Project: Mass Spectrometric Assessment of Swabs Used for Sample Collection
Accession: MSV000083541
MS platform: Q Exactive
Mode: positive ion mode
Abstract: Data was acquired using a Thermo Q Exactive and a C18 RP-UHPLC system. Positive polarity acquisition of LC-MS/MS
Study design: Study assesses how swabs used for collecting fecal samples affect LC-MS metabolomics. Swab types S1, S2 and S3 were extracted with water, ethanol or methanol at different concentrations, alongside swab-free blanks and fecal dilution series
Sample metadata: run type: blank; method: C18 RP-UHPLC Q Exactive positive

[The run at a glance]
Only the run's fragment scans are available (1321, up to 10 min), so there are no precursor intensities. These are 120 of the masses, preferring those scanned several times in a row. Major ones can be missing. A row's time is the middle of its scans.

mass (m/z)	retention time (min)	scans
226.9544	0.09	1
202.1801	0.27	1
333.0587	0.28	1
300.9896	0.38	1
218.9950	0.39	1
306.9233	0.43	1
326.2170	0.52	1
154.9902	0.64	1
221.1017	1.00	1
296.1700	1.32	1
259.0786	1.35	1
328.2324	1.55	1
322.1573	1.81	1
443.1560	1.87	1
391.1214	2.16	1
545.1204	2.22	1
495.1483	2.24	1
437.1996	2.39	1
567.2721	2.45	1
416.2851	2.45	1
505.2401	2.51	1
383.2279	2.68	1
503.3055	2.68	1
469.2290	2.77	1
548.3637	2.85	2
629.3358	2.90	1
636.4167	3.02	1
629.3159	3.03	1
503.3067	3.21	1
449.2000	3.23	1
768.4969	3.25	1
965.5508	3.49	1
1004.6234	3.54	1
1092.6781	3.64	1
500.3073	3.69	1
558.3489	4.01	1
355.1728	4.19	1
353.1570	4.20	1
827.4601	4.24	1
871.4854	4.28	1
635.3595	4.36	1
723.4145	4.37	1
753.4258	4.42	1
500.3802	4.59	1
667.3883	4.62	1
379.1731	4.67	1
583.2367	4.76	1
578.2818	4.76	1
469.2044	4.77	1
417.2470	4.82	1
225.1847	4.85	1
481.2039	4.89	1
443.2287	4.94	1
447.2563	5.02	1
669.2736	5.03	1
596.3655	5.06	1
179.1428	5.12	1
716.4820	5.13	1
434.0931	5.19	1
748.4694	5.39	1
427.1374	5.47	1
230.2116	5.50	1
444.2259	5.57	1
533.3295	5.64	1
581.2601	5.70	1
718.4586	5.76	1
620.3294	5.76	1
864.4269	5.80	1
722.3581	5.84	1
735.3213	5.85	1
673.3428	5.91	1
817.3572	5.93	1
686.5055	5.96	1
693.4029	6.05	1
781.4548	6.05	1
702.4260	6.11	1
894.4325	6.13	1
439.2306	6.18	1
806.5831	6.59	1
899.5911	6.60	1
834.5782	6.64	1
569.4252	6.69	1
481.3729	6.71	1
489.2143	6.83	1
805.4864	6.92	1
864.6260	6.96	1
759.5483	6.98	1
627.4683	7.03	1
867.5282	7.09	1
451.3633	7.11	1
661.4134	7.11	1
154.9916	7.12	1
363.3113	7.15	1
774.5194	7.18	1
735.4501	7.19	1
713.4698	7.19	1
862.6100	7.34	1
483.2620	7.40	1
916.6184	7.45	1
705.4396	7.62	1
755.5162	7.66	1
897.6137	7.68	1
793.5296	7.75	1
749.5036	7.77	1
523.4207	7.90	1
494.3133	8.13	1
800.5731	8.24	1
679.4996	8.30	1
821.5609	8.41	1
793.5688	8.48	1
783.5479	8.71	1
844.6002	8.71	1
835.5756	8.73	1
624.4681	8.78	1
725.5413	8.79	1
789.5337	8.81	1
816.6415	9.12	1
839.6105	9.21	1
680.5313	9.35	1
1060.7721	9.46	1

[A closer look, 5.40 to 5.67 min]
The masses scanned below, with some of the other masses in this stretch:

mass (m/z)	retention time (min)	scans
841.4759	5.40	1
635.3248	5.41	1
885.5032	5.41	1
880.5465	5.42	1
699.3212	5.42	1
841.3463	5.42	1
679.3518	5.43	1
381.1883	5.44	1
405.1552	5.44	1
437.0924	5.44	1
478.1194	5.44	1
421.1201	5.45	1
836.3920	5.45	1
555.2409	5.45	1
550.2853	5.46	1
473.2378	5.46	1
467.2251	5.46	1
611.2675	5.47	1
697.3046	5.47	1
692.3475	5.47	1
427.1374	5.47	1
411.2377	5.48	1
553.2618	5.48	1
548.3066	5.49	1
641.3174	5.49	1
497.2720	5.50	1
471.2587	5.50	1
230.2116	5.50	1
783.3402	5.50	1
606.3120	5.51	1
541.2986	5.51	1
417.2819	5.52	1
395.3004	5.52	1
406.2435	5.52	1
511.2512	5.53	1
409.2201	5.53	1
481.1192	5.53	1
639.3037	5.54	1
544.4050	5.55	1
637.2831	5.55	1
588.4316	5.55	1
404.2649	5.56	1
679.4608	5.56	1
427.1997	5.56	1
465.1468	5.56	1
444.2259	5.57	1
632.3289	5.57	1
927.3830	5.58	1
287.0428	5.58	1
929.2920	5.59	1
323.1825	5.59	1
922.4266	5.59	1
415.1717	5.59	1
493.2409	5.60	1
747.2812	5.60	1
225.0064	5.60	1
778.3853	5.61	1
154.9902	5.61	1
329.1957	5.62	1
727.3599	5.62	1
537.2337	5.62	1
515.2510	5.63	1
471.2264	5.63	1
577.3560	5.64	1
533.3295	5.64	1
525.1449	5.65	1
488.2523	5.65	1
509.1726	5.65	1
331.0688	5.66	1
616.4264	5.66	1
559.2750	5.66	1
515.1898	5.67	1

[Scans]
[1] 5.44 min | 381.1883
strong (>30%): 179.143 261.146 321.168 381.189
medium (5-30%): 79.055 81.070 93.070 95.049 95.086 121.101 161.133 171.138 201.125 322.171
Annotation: Likely formula C18H30O7 ([M+Na]+, ion C18H30NaO7+).
Peaks: m/z 79.055 C6H7+; m/z 81.070 C6H9+; m/z 93.070 C7H9+; m/z 95.049 C6H7O+; m/z 95.086 C7H11+; m/z 121.101 C9H13+; m/z 161.133 C12H17+; m/z 171.138 C10H19O2+; m/z 179.143 C12H19O+; m/z 201.125 C12H18NaO+; m/z 261.146 C14H22NaO3+; m/z 321.168 C16H26NaO5+ (C2H4O2 lost); m/z 381.189 C18H30NaO7+ (precursor)

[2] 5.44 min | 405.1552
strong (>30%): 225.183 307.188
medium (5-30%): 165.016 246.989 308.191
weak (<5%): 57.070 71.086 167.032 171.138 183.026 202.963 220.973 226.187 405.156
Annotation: Likely formula C16H30O8S ([M+Na]+, ion C16H30NaO8S+). Likely class: Fatty Acyls.
Peaks: m/z 57.070 C4H9+; m/z 225.183 C12H26NaO2+; m/z 246.989 C6H8NaO7S+; m/z 307.188 C16H28NaO4+ (H2O4S lost); m/z 405.156 C16H30NaO8S+ (precursor)
Chance of each structure for C16H30O8S [M+Na]+: 4-(2-decoxyethoxy)-4-oxo-3-sulfobutanoic acid, CCCCCCCCCCOCCOC(=O)C(CC(=O)O)S(=O)(=O)O (0.24); CCCCCCCCCCOCCOC(=O)CC(C(=O)O)S(=O)(=O)O (in silico) (0.13); not listed (0.63)

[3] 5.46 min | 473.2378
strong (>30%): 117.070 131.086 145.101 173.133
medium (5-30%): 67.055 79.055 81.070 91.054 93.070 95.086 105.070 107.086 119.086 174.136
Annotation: The ion is C23H37O10+.
Peaks: m/z 67.055 C5H7+; m/z 79.055 C6H7+; m/z 81.070 C6H9+; m/z 91.054 C7H7+; m/z 93.070 C7H9+; m/z 95.086 C7H11+; m/z 105.070 C8H9+; m/z 107.086 C8H11+; m/z 117.070 C9H9+; m/z 119.086 C9H11+; m/z 131.086 C10H11+; m/z 145.101 C11H13+; m/z 173.133 C13H17+

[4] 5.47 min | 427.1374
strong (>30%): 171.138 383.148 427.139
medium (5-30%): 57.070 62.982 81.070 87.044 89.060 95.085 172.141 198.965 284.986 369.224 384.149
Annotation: Appears at about the same time as scan 2, and the two masses fit one molecule, C16H30O8S, as [M+Na]+ there and [M+2Na-H]+ here. Without that clue: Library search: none. Candidate ion formulas, none certain: C16H28O11P+, score 0.13. Losses from the precursor: CO2 to 383.148. Fragments with one fitting formula: 171.138 C10H19O2+, 95.085 C7H11+, 89.060 C4H9O2+, 87.044 C4H7O2+, 81.070 C6H9+, 57.070 C4H9+.

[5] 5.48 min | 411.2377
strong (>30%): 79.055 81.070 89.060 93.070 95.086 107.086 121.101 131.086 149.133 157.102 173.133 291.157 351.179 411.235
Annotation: Best ion formula, uncertain: C22H35O7+. Another ion of the same compound would help confirm this.
Peaks: m/z 79.055 C6H7+; m/z 81.070 C6H9+; m/z 89.060 C4H9O2+; m/z 93.070 C7H9+; m/z 95.086 C7H11+; m/z 107.086 C8H11+; m/z 121.101 C9H13+; m/z 131.086 C10H11+; m/z 149.133 C11H17+; m/z 157.102 C12H13+; m/z 173.133 C13H17+; m/z 411.235 C22H35O7+ (precursor)

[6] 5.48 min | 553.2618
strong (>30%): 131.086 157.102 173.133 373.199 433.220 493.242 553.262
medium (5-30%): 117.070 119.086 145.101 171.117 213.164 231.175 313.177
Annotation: Likely formula C26H42O11 ([M+Na]+, ion C26H42NaO11+).
Peaks: m/z 117.070 C9H9+; m/z 119.086 C9H11+; m/z 131.086 C10H11+; m/z 145.101 C11H13+; m/z 157.102 C12H13+; m/z 171.117 C13H15+; m/z 173.133 C13H17+; m/z 213.164 C16H21+; m/z 231.175 C16H23O+; m/z 313.177 C18H26NaO3+; m/z 373.199 C20H30NaO5+; m/z 493.242 C24H38NaO9+ (C2H4O2 lost); m/z 553.262 C26H42NaO11+ (precursor)

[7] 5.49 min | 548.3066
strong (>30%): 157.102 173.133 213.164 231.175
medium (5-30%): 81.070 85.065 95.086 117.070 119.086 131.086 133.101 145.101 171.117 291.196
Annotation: Comes out with scan 6, and the two masses fit one molecule, C26H42O11, as [M+Na]+ there and [M+NH4]+ here. The ion is then C26H46NO11+.
Peaks: m/z 81.070 C6H9+; m/z 85.065 C5H9O+; m/z 95.086 C7H11+; m/z 117.070 C9H9+; m/z 119.086 C9H11+; m/z 131.086 C10H11+; m/z 145.101 C11H13+; m/z 157.102 C12H13+; m/z 171.117 C13H15+; m/z 173.133 C13H17+; m/z 213.164 C16H21+; m/z 231.175 C16H23O+; m/z 291.196 C18H27O3+

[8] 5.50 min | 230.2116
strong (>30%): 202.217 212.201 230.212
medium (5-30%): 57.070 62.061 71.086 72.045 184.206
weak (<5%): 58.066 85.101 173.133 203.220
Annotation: Likely formula C13H27NO2 ([M+H]+, ion C13H28NO2+).
Peaks: m/z 57.070 C4H9+; m/z 62.061 C2H8NO+; m/z 71.086 C5H11+; m/z 72.045 C3H6NO+; m/z 85.101 C6H13+; m/z 184.206 C12H26N+ (CH2O2 lost); m/z 202.217 C12H28NO+ (CO lost); m/z 212.201 C13H26NO+ (H2O lost); m/z 230.212 C13H28NO2+ (precursor)

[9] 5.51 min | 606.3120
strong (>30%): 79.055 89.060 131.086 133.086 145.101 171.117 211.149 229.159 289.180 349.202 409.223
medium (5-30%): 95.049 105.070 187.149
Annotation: Likely formula C28H44O13 ([M+NH4]+, ion C28H48NO13+).
Peaks: m/z 79.055 C6H7+; m/z 89.060 C4H9O2+; m/z 95.049 C6H7O+; m/z 105.070 C8H9+; m/z 131.086 C10H11+; m/z 145.101 C11H13+; m/z 171.117 C13H15+; m/z 187.149 C14H19+; m/z 211.149 C16H19+; m/z 229.159 C16H21O+; m/z 289.180 C18H25O3+; m/z 349.202 C20H29O5+; m/z 409.223 C22H33O7+

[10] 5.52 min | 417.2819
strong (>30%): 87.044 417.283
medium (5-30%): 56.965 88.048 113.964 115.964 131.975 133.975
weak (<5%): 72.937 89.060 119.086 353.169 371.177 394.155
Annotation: Likely formula C20H42O7 ([M+Na]+, ion C20H42NaO7+). Likely class: Organooxygen compounds. Another ion of the same compound would help confirm this.
Peaks: m/z 87.044 C4H7O2+; m/z 89.060 C4H9O2+; m/z 119.086 C9H11+; m/z 417.283 C20H42NaO7+ (precursor)

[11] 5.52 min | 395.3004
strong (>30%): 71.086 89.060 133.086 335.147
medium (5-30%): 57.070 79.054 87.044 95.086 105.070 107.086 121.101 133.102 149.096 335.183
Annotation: Comes out with scan 10, and together they fit one molecule, C20H42O7, as [M+Na]+ there and [M+H]+ here. Without that clue: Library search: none. Candidate ion formulas, none certain: C20H43O7+, score 0.57. If right, neutral C20H42O7, [M+H]+. If C20H43O7+: peaks explained: 149.096 C10H13O+, 121.101 C9H13+, 107.086 C8H11+, 105.070 C8H9+, 95.086 C7H11+, 89.060 C4H9O2+, 87.044 C4H7O2+, 79.054 C6H7+, 71.086 C5H11+, 57.070 C4H9+.

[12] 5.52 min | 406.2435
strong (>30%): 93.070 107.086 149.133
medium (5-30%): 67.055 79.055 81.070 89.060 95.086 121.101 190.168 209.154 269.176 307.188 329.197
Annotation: Likely formula C19H32O8 ([M+NH4]+, ion C19H36NO8+). Likely class: Carboxylic acids and derivatives.
Peaks: m/z 67.055 C5H7+; m/z 79.055 C6H7+; m/z 81.070 C6H9+; m/z 89.060 C4H9O2+; m/z 93.070 C7H9+; m/z 95.086 C7H11+; m/z 107.086 C8H11+; m/z 121.101 C9H13+; m/z 149.133 C11H17+; m/z 209.154 C13H21O2+; m/z 269.176 C15H25O4+; m/z 329.197 C17H29O6+ (C2H7NO2 lost)

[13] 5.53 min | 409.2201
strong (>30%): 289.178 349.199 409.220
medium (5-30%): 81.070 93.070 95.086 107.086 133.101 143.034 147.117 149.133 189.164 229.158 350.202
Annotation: Likely formula C20H34O7 ([M+Na]+, ion C20H34NaO7+).
Peaks: m/z 81.070 C6H9+; m/z 93.070 C7H9+; m/z 95.086 C7H11+; m/z 107.086 C8H11+; m/z 143.034 C6H7O4+; m/z 147.117 C11H15+; m/z 149.133 C11H17+; m/z 189.164 C14H21+; m/z 229.158 C14H22NaO+; m/z 289.178 C16H26NaO3+; m/z 349.199 C18H30NaO5+ (C2H4O2 lost); m/z 409.220 C20H34NaO7+ (precursor)

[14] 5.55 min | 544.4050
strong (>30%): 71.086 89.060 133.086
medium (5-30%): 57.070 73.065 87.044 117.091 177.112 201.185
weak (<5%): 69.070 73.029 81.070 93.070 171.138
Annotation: Tentatively CCCCCCCCOCCOCCOCCOCCOCCOCCOCCOCCOCCO (C26H54O10, [M+NH4]+). Likely class: Organooxygen compounds.
Peaks: m/z 57.070 C4H9+; m/z 69.070 C5H9+; m/z 71.086 C5H11+; m/z 73.029 C3H5O2+; m/z 73.065 C4H9O+; m/z 81.070 C6H9+; m/z 87.044 C4H7O2+; m/z 89.060 C4H9O2+; m/z 93.070 C7H9+; m/z 117.091 C6H13O2+; m/z 171.138 C10H19O2+; m/z 201.185 C12H25O2+
Chance of each structure for C26H54O10 [M+NH4]+: CCCCCCCCOCCOCCOCCOCCOCCOCCOCCOCCOCCO (0.56); CCCCC(CC)COCCOCCOCCOCCOCCOCCOCCOCCOCCO (0.07); not listed (0.37)

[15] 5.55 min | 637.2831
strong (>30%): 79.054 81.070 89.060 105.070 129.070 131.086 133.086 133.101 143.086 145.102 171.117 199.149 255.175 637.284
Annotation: Best ion formula, uncertain: C30H46NaO13+.
Peaks: m/z 79.054 C6H7+; m/z 81.070 C6H9+; m/z 89.060 C4H9O2+; m/z 105.070 C8H9+; m/z 129.070 C10H9+; m/z 131.086 C10H11+; m/z 143.086 C11H11+; m/z 145.102 C11H13+; m/z 171.117 C13H15+; m/z 199.149 C15H19+; m/z 255.175 C18H23O+; m/z 637.284 C30H46NaO13+ (precursor)

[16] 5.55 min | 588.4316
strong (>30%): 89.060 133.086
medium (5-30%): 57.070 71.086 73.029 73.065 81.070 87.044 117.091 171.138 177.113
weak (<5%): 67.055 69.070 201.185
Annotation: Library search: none. No confident formula. Fragments with one fitting formula: 171.138 C10H19O2+, 117.091 C6H13O2+, 89.060 C4H9O2+, 87.044 C4H7O2+, 81.070 C6H9+, 73.065 C4H9O+, 73.029 C3H5O2+, 71.086 C5H11+, 57.070 C4H9+. Possible markers: 89.060 (polyethylene glycol unit).

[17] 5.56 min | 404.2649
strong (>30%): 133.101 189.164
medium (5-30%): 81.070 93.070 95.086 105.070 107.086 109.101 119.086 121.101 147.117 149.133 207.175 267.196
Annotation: Comes out with scan 13, and together they fit one molecule, C20H34O7, as [M+Na]+ there and [M+NH4]+ here. That would make the ion C20H38NO7+.
Peaks: m/z 81.070 C6H9+; m/z 93.070 C7H9+; m/z 95.086 C7H11+; m/z 105.070 C8H9+; m/z 107.086 C8H11+; m/z 109.101 C8H13+; m/z 119.086 C9H11+; m/z 121.101 C9H13+; m/z 147.117 C11H15+; m/z 149.133 C11H17+; m/z 189.164 C14H21+; m/z 207.175 C14H23O+; m/z 267.196 C16H27O3+

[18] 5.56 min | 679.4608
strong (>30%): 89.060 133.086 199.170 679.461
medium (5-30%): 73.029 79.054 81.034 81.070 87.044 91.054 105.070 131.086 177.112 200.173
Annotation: Tentatively PPG (11), CC(O)COC(C)COC(C)COC(C)COC(C)COC(C)COC(C)COC(C)COC(C)COC(C)COC(C)CO (C33H68O12, [M+Na]+). Another ion of the same compound would help confirm this.
Peaks: m/z 73.029 C3H5O2+; m/z 79.054 C6H7+; m/z 81.034 C5H5O+; m/z 81.070 C6H9+; m/z 87.044 C4H7O2+; m/z 89.060 C4H9O2+; m/z 91.054 C7H7+; m/z 105.070 C8H9+; m/z 131.086 C10H11+; m/z 199.170 C12H23O2+; m/z 679.461 C33H68NaO12+ (precursor)

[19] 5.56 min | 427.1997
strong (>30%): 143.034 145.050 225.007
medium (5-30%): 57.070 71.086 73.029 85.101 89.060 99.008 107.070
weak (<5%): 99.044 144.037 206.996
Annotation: Likely formula C18H34O9S ([M+H]+, ion C18H35O9S+). Likely class: Fatty Acyls.
Peaks: m/z 57.070 C4H9+; m/z 71.086 C5H11+; m/z 73.029 C3H5O2+; m/z 85.101 C6H13+; m/z 89.060 C4H9O2+; m/z 99.008 C4H3O3+; m/z 99.044 C5H7O2+; m/z 107.070 C4H11O3+; m/z 143.034 C6H7O4+; m/z 145.050 C6H9O4+; m/z 225.007 C6H9O7S+
Chance of each structure for C18H34O9S [M+H]+: CCCCCCCCCCOCCOCCOC(=O)CC(C(=O)O)S(=O)(=O)O (in silico) (0.09); CCCCCCCCCCOCCOCCOC(=O)C(CC(=O)O)S(=O)(=O)O (in silico) (0.07); not listed (0.84)

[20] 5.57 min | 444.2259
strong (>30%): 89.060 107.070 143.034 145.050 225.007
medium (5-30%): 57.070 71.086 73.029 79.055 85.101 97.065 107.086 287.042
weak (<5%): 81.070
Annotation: Elutes with scan 19, and the two masses fit one molecule, C18H34O9S, as [M+H]+ there and [M+NH4]+ here. The ion is then C18H38NO9S+.
Peaks: m/z 57.070 C4H9+; m/z 71.086 C5H11+; m/z 73.029 C3H5O2+; m/z 79.055 C6H7+; m/z 85.101 C6H13+; m/z 89.060 C4H9O2+; m/z 97.065 C6H9O+; m/z 107.070 C4H11O3+; m/z 107.086 C8H11+; m/z 143.034 C6H7O4+; m/z 145.050 C6H9O4+; m/z 225.007 C6H9O7S+; m/z 287.042 C8H15O9S+
Chance of each structure for C18H34O9S [M+NH4]+: CCCCCCCCCCOCCOCCOC(=O)CC(C(=O)O)S(=O)(=O)O (in silico) (0.08); CCCCCCCCCCOCCOCCOC(=O)C(CC(=O)O)S(=O)(=O)O (in silico) (0.05); not listed (0.87)

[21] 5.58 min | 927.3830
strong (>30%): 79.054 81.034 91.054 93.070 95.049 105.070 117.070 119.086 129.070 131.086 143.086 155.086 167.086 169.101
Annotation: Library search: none. No confident formula. Fragments with one fitting formula: 169.101 C13H13+, 155.086 C12H11+, 143.086 C11H11+, 131.086 C10H11+, 129.070 C10H9+, 119.086 C9H11+, 117.070 C9H9+, 105.070 C8H9+, 95.049 C6H7O+, 93.070 C7H9+, 91.054 C7H7+, 81.034 C5H5O+, 79.054 C6H7+. Possible markers: 91.054 (benzyl or tropylium).

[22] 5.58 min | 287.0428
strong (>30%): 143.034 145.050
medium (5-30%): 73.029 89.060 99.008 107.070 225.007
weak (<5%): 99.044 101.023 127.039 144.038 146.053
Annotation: Likely formula C8H14O9S ([M+H]+, ion C8H15O9S+).
Peaks: m/z 73.029 C3H5O2+; m/z 89.060 C4H9O2+; m/z 99.008 C4H3O3+; m/z 107.070 C4H11O3+; m/z 143.034 C6H7O4+; m/z 145.050 C6H9O4+; m/z 225.007 C6H9O7S+ (C2H6O2 lost)
Chance of each structure for C8H14O9S [M+H]+: 4-[2-(2-hydroxyethoxy)ethoxy]-4-oxo-3-sulfobutanoic acid, O=C(O)CC(C(=O)OCCOCCO)S(=O)(=O)O (0.34); 4-[2-(2-hydroxyethoxy)ethoxy]-4-oxo-2-sulfobutanoic acid, O=C(CC(C(=O)O)S(=O)(=O)O)OCCOCCO (0.22); not listed (0.44)

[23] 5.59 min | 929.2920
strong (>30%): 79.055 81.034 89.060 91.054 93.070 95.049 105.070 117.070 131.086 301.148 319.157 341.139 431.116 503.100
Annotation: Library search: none. No confident formula. Fragments with one fitting formula: 131.086 C10H11+, 117.070 C9H9+, 105.070 C8H9+, 93.070 C7H9+, 91.054 C7H7+, 89.060 C4H9O2+, 81.034 C5H5O+, 79.055 C6H7+. Possible markers: 91.054 (benzyl or tropylium), 89.060 (polyethylene glycol unit).

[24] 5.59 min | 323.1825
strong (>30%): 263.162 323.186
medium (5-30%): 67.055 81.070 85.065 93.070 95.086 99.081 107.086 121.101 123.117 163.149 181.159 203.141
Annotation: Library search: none. Candidate ion formulas, none certain: C16H28NaO5+, score 0.11. Losses from the precursor: C2H4O2 to 263.162. Fragments with one fitting formula: 163.149 C12H19+, 123.117 C9H15+, 121.101 C9H13+, 107.086 C8H11+, 99.081 C6H11O+, 95.086 C7H11+, 93.070 C7H9+, 85.065 C5H9O+, 81.070 C6H9+, 67.055 C5H7+.

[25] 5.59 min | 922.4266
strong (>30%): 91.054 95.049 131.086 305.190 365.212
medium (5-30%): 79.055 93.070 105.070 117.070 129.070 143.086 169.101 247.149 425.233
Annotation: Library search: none. No confident formula. Fragments with one fitting formula: 169.101 C13H13+, 143.086 C11H11+, 131.086 C10H11+, 129.070 C10H9+, 117.070 C9H9+, 105.070 C8H9+, 95.049 C6H7O+, 93.070 C7H9+, 91.054 C7H7+, 79.055 C6H7+. Possible markers: 91.054 (benzyl or tropylium).

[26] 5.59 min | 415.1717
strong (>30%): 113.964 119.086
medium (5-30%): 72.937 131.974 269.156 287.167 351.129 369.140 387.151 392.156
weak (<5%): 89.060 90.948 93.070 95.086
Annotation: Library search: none. Candidate ion formulas, none certain: C19H31N2O4S2+, score 0.08. Fragments with one fitting formula: 119.086 C9H11+.

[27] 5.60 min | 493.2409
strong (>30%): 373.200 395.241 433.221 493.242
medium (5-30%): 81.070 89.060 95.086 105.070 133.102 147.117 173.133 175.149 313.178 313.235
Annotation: Likely formula C24H38O9 ([M+Na]+, ion C24H38NaO9+).
Peaks: m/z 81.070 C6H9+; m/z 89.060 C4H9O2+; m/z 95.086 C7H11+; m/z 105.070 C8H9+; m/z 147.117 C11H15+; m/z 173.133 C13H17+; m/z 175.149 C13H19+; m/z 313.178 C18H26NaO3+; m/z 313.235 C16H34NaO4+; m/z 433.221 C22H34NaO7+ (C2H4O2 lost); m/z 493.242 C24H38NaO9+ (precursor)

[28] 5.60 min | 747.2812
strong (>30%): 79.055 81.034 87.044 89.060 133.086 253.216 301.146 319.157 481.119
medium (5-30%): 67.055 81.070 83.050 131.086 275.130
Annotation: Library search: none. Candidate ion formulas, none certain: C32H47N2O18+, score 0.20. Fragments with one fitting formula: 131.086 C10H11+, 89.060 C4H9O2+, 87.044 C4H7O2+, 83.050 C5H7O+, 81.070 C6H9+, 81.034 C5H5O+, 79.055 C6H7+, 67.055 C5H7+. Possible markers: 89.060 (polyethylene glycol unit).

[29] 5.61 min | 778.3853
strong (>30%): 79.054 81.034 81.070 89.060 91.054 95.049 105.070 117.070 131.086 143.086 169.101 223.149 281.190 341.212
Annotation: Best ion formula, uncertain: C36H60NO17+.
Peaks: m/z 79.054 C6H7+; m/z 81.034 C5H5O+; m/z 81.070 C6H9+; m/z 89.060 C4H9O2+; m/z 91.054 C7H7+; m/z 95.049 C6H7O+; m/z 105.070 C8H9+; m/z 117.070 C9H9+; m/z 131.086 C10H11+; m/z 143.086 C11H11+; m/z 169.101 C13H13+; m/z 223.149 C17H19+; m/z 281.190 C20H25O+; m/z 341.212 C22H29O3+

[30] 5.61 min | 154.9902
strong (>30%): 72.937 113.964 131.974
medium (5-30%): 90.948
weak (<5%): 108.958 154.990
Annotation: Likely inorganic or metal-containing ion.

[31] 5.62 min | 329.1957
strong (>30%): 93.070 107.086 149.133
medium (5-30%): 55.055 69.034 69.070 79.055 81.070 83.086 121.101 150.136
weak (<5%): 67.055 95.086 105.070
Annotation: Likely formula C17H28O6 ([M+H]+, ion C17H29O6+). Likely class: Carboxylic acids and derivatives.
Peaks: m/z 55.055 C4H7+; m/z 69.034 C4H5O+; m/z 69.070 C5H9+; m/z 79.055 C6H7+; m/z 81.070 C6H9+; m/z 83.086 C6H11+; m/z 93.070 C7H9+; m/z 95.086 C7H11+; m/z 107.086 C8H11+; m/z 121.101 C9H13+; m/z 149.133 C11H17+

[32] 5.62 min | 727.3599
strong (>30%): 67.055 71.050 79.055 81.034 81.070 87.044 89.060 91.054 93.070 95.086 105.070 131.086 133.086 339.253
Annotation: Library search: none. Candidate ion formulas, none certain: C29H59O20+, score 0.45; C30H55N4O16+, score 0.13. Fragments with one fitting formula: 131.086 C10H11+, 105.070 C8H9+, 95.086 C7H11+, 93.070 C7H9+, 91.054 C7H7+, 89.060 C4H9O2+, 87.044 C4H7O2+, 81.070 C6H9+, 81.034 C5H5O+, 79.055 C6H7+, 71.050 C4H7O+, 67.055 C5H7+. Possible markers: 91.054 (benzyl or tropylium), 89.060 (polyethylene glycol unit).

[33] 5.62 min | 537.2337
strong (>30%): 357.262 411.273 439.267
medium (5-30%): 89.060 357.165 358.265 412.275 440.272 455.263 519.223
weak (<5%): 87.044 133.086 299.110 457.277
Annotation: Likely formula C22H42O11S ([M+Na]+, ion C22H42NaO11S+). Likely class: Fatty Acyls.
Peaks: m/z 89.060 C4H9O2+; m/z 357.262 C18H38NaO5+; m/z 411.273 C21H40NaO6+; m/z 439.267 C22H40NaO7+ (H2O4S lost); m/z 455.263 C22H40NaO8+ (H2O3S lost); m/z 519.223 C22H40NaO10S+ (H2O lost)
Chance of each structure for C22H42O11S [M+Na]+: CCCCCCCCCCOCCOCCOCCOCCOC(=O)CC(C(=O)O)S(=O)(=O)O (in silico) (0.10); CCCCCCCCCCOCCOCCOCCOCCOC(=O)C(CC(=O)O)S(=O)(=O)O (in silico) (0.06); O=C(CC(C(=O)O)S(=O)(=O)O)OCCCCCCCCCCCCOCCOCCOCCO (0.04); not listed (0.80)

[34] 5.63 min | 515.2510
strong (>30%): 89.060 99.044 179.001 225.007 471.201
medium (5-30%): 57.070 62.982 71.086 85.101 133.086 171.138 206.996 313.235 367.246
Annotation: Elutes with scan 33, and together they fit one molecule, C22H42O11S, as [M+Na]+ there and [M+H]+ here. So this ion is probably C22H43O11S+.
Peaks: m/z 57.070 C4H9+; m/z 71.086 C5H11+; m/z 85.101 C6H13+; m/z 89.060 C4H9O2+; m/z 99.044 C5H7O2+; m/z 171.138 C10H19O2+; m/z 179.001 C5H7O5S+; m/z 206.996 C6H7O6S+; m/z 225.007 C6H9O7S+

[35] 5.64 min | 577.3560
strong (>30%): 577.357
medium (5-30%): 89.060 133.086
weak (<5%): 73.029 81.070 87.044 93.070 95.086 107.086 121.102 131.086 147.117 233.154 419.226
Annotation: Likely formula C27H54O11 ([M+Na]+, ion C27H54NaO11+). Another ion of the same compound would help confirm this.
Peaks: m/z 73.029 C3H5O2+; m/z 81.070 C6H9+; m/z 87.044 C4H7O2+; m/z 89.060 C4H9O2+; m/z 93.070 C7H9+; m/z 95.086 C7H11+; m/z 107.086 C8H11+; m/z 121.102 C9H13+; m/z 131.086 C10H11+; m/z 147.117 C11H15+; m/z 233.154 C15H21O2+; m/z 419.226 C18H36NaO9+; m/z 577.357 C27H54NaO11+ (precursor)

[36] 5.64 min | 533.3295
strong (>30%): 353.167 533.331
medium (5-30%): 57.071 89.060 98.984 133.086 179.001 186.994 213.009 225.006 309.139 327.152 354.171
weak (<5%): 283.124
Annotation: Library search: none. No confident formula. Fragments with one fitting formula: 89.060 C4H9O2+, 57.071 C4H9+. Possible markers: 89.060 (polyethylene glycol unit).

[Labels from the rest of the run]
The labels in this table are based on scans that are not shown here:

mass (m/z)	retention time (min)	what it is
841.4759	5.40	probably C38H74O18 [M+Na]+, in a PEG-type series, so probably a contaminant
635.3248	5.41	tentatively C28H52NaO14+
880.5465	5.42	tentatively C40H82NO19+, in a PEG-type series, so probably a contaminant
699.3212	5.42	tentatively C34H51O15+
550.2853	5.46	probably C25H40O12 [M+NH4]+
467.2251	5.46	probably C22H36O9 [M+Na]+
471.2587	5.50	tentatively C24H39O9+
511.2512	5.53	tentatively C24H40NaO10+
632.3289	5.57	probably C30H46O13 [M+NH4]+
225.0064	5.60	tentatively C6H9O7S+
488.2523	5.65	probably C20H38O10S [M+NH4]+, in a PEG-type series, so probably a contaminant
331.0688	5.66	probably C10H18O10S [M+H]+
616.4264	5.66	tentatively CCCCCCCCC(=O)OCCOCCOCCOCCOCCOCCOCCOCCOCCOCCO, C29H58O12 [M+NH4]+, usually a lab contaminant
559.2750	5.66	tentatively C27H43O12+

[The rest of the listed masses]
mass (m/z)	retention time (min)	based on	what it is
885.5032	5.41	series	likely an ethoxylated polymer, one of a series 44.026 Da apart in neutral mass
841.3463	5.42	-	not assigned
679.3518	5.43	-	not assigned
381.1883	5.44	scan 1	probably C18H30O7 [M+Na]+
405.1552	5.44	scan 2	probably C16H30O8S [M+Na]+
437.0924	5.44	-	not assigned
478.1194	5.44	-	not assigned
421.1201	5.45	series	likely an ethoxylated polymer, one of a series 44.026 Da apart in neutral mass
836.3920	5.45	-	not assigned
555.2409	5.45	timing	probably [M+Na]+ of the molecule that gives 550.2853 (C25H40O12)
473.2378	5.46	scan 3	C23H37O10+
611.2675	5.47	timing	probably [M+Na]+ of the molecule that gives 606.3120 (C28H44O13)
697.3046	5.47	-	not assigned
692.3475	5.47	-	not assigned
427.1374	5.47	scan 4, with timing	probably [M+2Na-H]+ of the molecule that gives 405.1552 (C16H30O8S)
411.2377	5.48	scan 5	tentatively C22H35O7+
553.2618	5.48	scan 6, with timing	probably [M+Na]+ of the molecule that gives 548.3066 (C26H42O11)
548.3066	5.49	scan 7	probably C26H42O11 [M+NH4]+
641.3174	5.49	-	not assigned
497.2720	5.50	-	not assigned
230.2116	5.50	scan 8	probably C13H27NO2 [M+H]+
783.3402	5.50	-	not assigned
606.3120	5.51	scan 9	probably C28H44O13 [M+NH4]+
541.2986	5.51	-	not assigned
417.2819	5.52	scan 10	probably C20H42O7 [M+Na]+
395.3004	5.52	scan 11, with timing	probably [M+H]+ of the molecule that gives 417.2819 (C20H42O7)
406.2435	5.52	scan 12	probably C19H32O8 [M+NH4]+
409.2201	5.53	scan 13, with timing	probably [M+Na]+ of the molecule that gives 404.2649 (C20H34O7)
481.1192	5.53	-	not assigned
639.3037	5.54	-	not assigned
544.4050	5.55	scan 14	tentatively CCCCCCCCOCCOCCOCCOCCOCCOCCOCCOCCOCCO, C26H54O10 [M+NH4]+, usually a lab contaminant
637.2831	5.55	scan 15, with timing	probably [M+Na]+ of the molecule that gives 632.3289 (C30H46O13)
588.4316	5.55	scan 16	not assigned
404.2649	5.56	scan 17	probably C20H34O7 [M+NH4]+
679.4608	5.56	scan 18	tentatively PPG (11), C33H68O12 [M+Na]+, usually a lab contaminant
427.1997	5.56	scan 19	probably C18H34O9S [M+H]+
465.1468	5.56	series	likely an ethoxylated polymer, one of a series 44.026 Da apart in neutral mass
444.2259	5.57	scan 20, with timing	probably [M+NH4]+ of the molecule that gives 427.1997 (C18H34O9S)
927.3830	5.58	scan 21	not assigned
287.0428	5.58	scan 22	probably C8H14O9S [M+H]+
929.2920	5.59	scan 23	not assigned
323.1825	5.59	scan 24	not assigned
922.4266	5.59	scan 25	not assigned
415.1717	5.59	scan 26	not assigned
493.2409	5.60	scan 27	probably C24H38O9 [M+Na]+
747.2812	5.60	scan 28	not assigned
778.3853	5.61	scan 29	tentatively C36H60NO17+
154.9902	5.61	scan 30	probably an inorganic or metal-containing ion
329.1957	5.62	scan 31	probably C17H28O6 [M+H]+
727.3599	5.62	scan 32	not assigned
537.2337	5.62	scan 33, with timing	probably [M+Na]+ of the molecule that gives 515.2510 (C22H42O11S)
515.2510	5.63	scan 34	probably C22H42O11S [M+H]+
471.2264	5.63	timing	probably [M+H]+ of the molecule that gives 488.2523 (C20H38O10S), in a PEG-type series, so probably a contaminant
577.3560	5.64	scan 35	probably C27H54O11 [M+Na]+
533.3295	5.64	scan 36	not assigned
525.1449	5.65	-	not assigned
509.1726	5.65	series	likely an ethoxylated polymer, one of a series 44.026 Da apart in neutral mass
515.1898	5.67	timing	probably [M+2Na-H]+ of the molecule that gives 488.2523 (C20H38O10S), in a PEG-type series, so probably a contaminant

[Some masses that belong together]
- At 5.44 min, 2 masses probably come from one molecule, C16H30O8S: 405.1552 [M+Na]+ and 427.1374 [M+2Na-H]+.
- At 5.46 min, 2 masses probably come from one molecule, C25H40O12: 550.2853 [M+NH4]+ and 555.2409 [M+Na]+.
- At 5.49 min, 2 masses probably come from one molecule, C26H42O11: 548.3066 [M+NH4]+ and 553.2618 [M+Na]+.
- At 5.51 min, 2 masses probably come from one molecule, C28H44O13: 606.3120 [M+NH4]+ and 611.2675 [M+Na]+.
- At 5.52 min, 2 masses probably come from one molecule, C20H42O7: 417.2819 [M+Na]+ and 395.3004 [M+H]+.
- At 5.56 min, 2 masses probably come from one molecule, C20H34O7: 404.2649 [M+NH4]+ and 409.2201 [M+Na]+.
- At 5.56 min, 2 masses probably come from one molecule, C18H34O9S: 427.1997 [M+H]+ and 444.2259 [M+NH4]+.
- At 5.57 min, 2 masses probably come from one molecule, C30H46O13: 632.3289 [M+NH4]+ and 637.2831 [M+Na]+.
- At 5.63 min, 2 masses probably come from one molecule, C22H42O11S: 515.2510 [M+H]+ and 537.2337 [M+Na]+.
- At 5.65 min, 3 masses probably come from one molecule, C20H38O10S, in a PEG-type series, so probably a contaminant: 488.2523 [M+NH4]+, 471.2264 [M+H]+ and 515.1898 [M+2Na-H]+.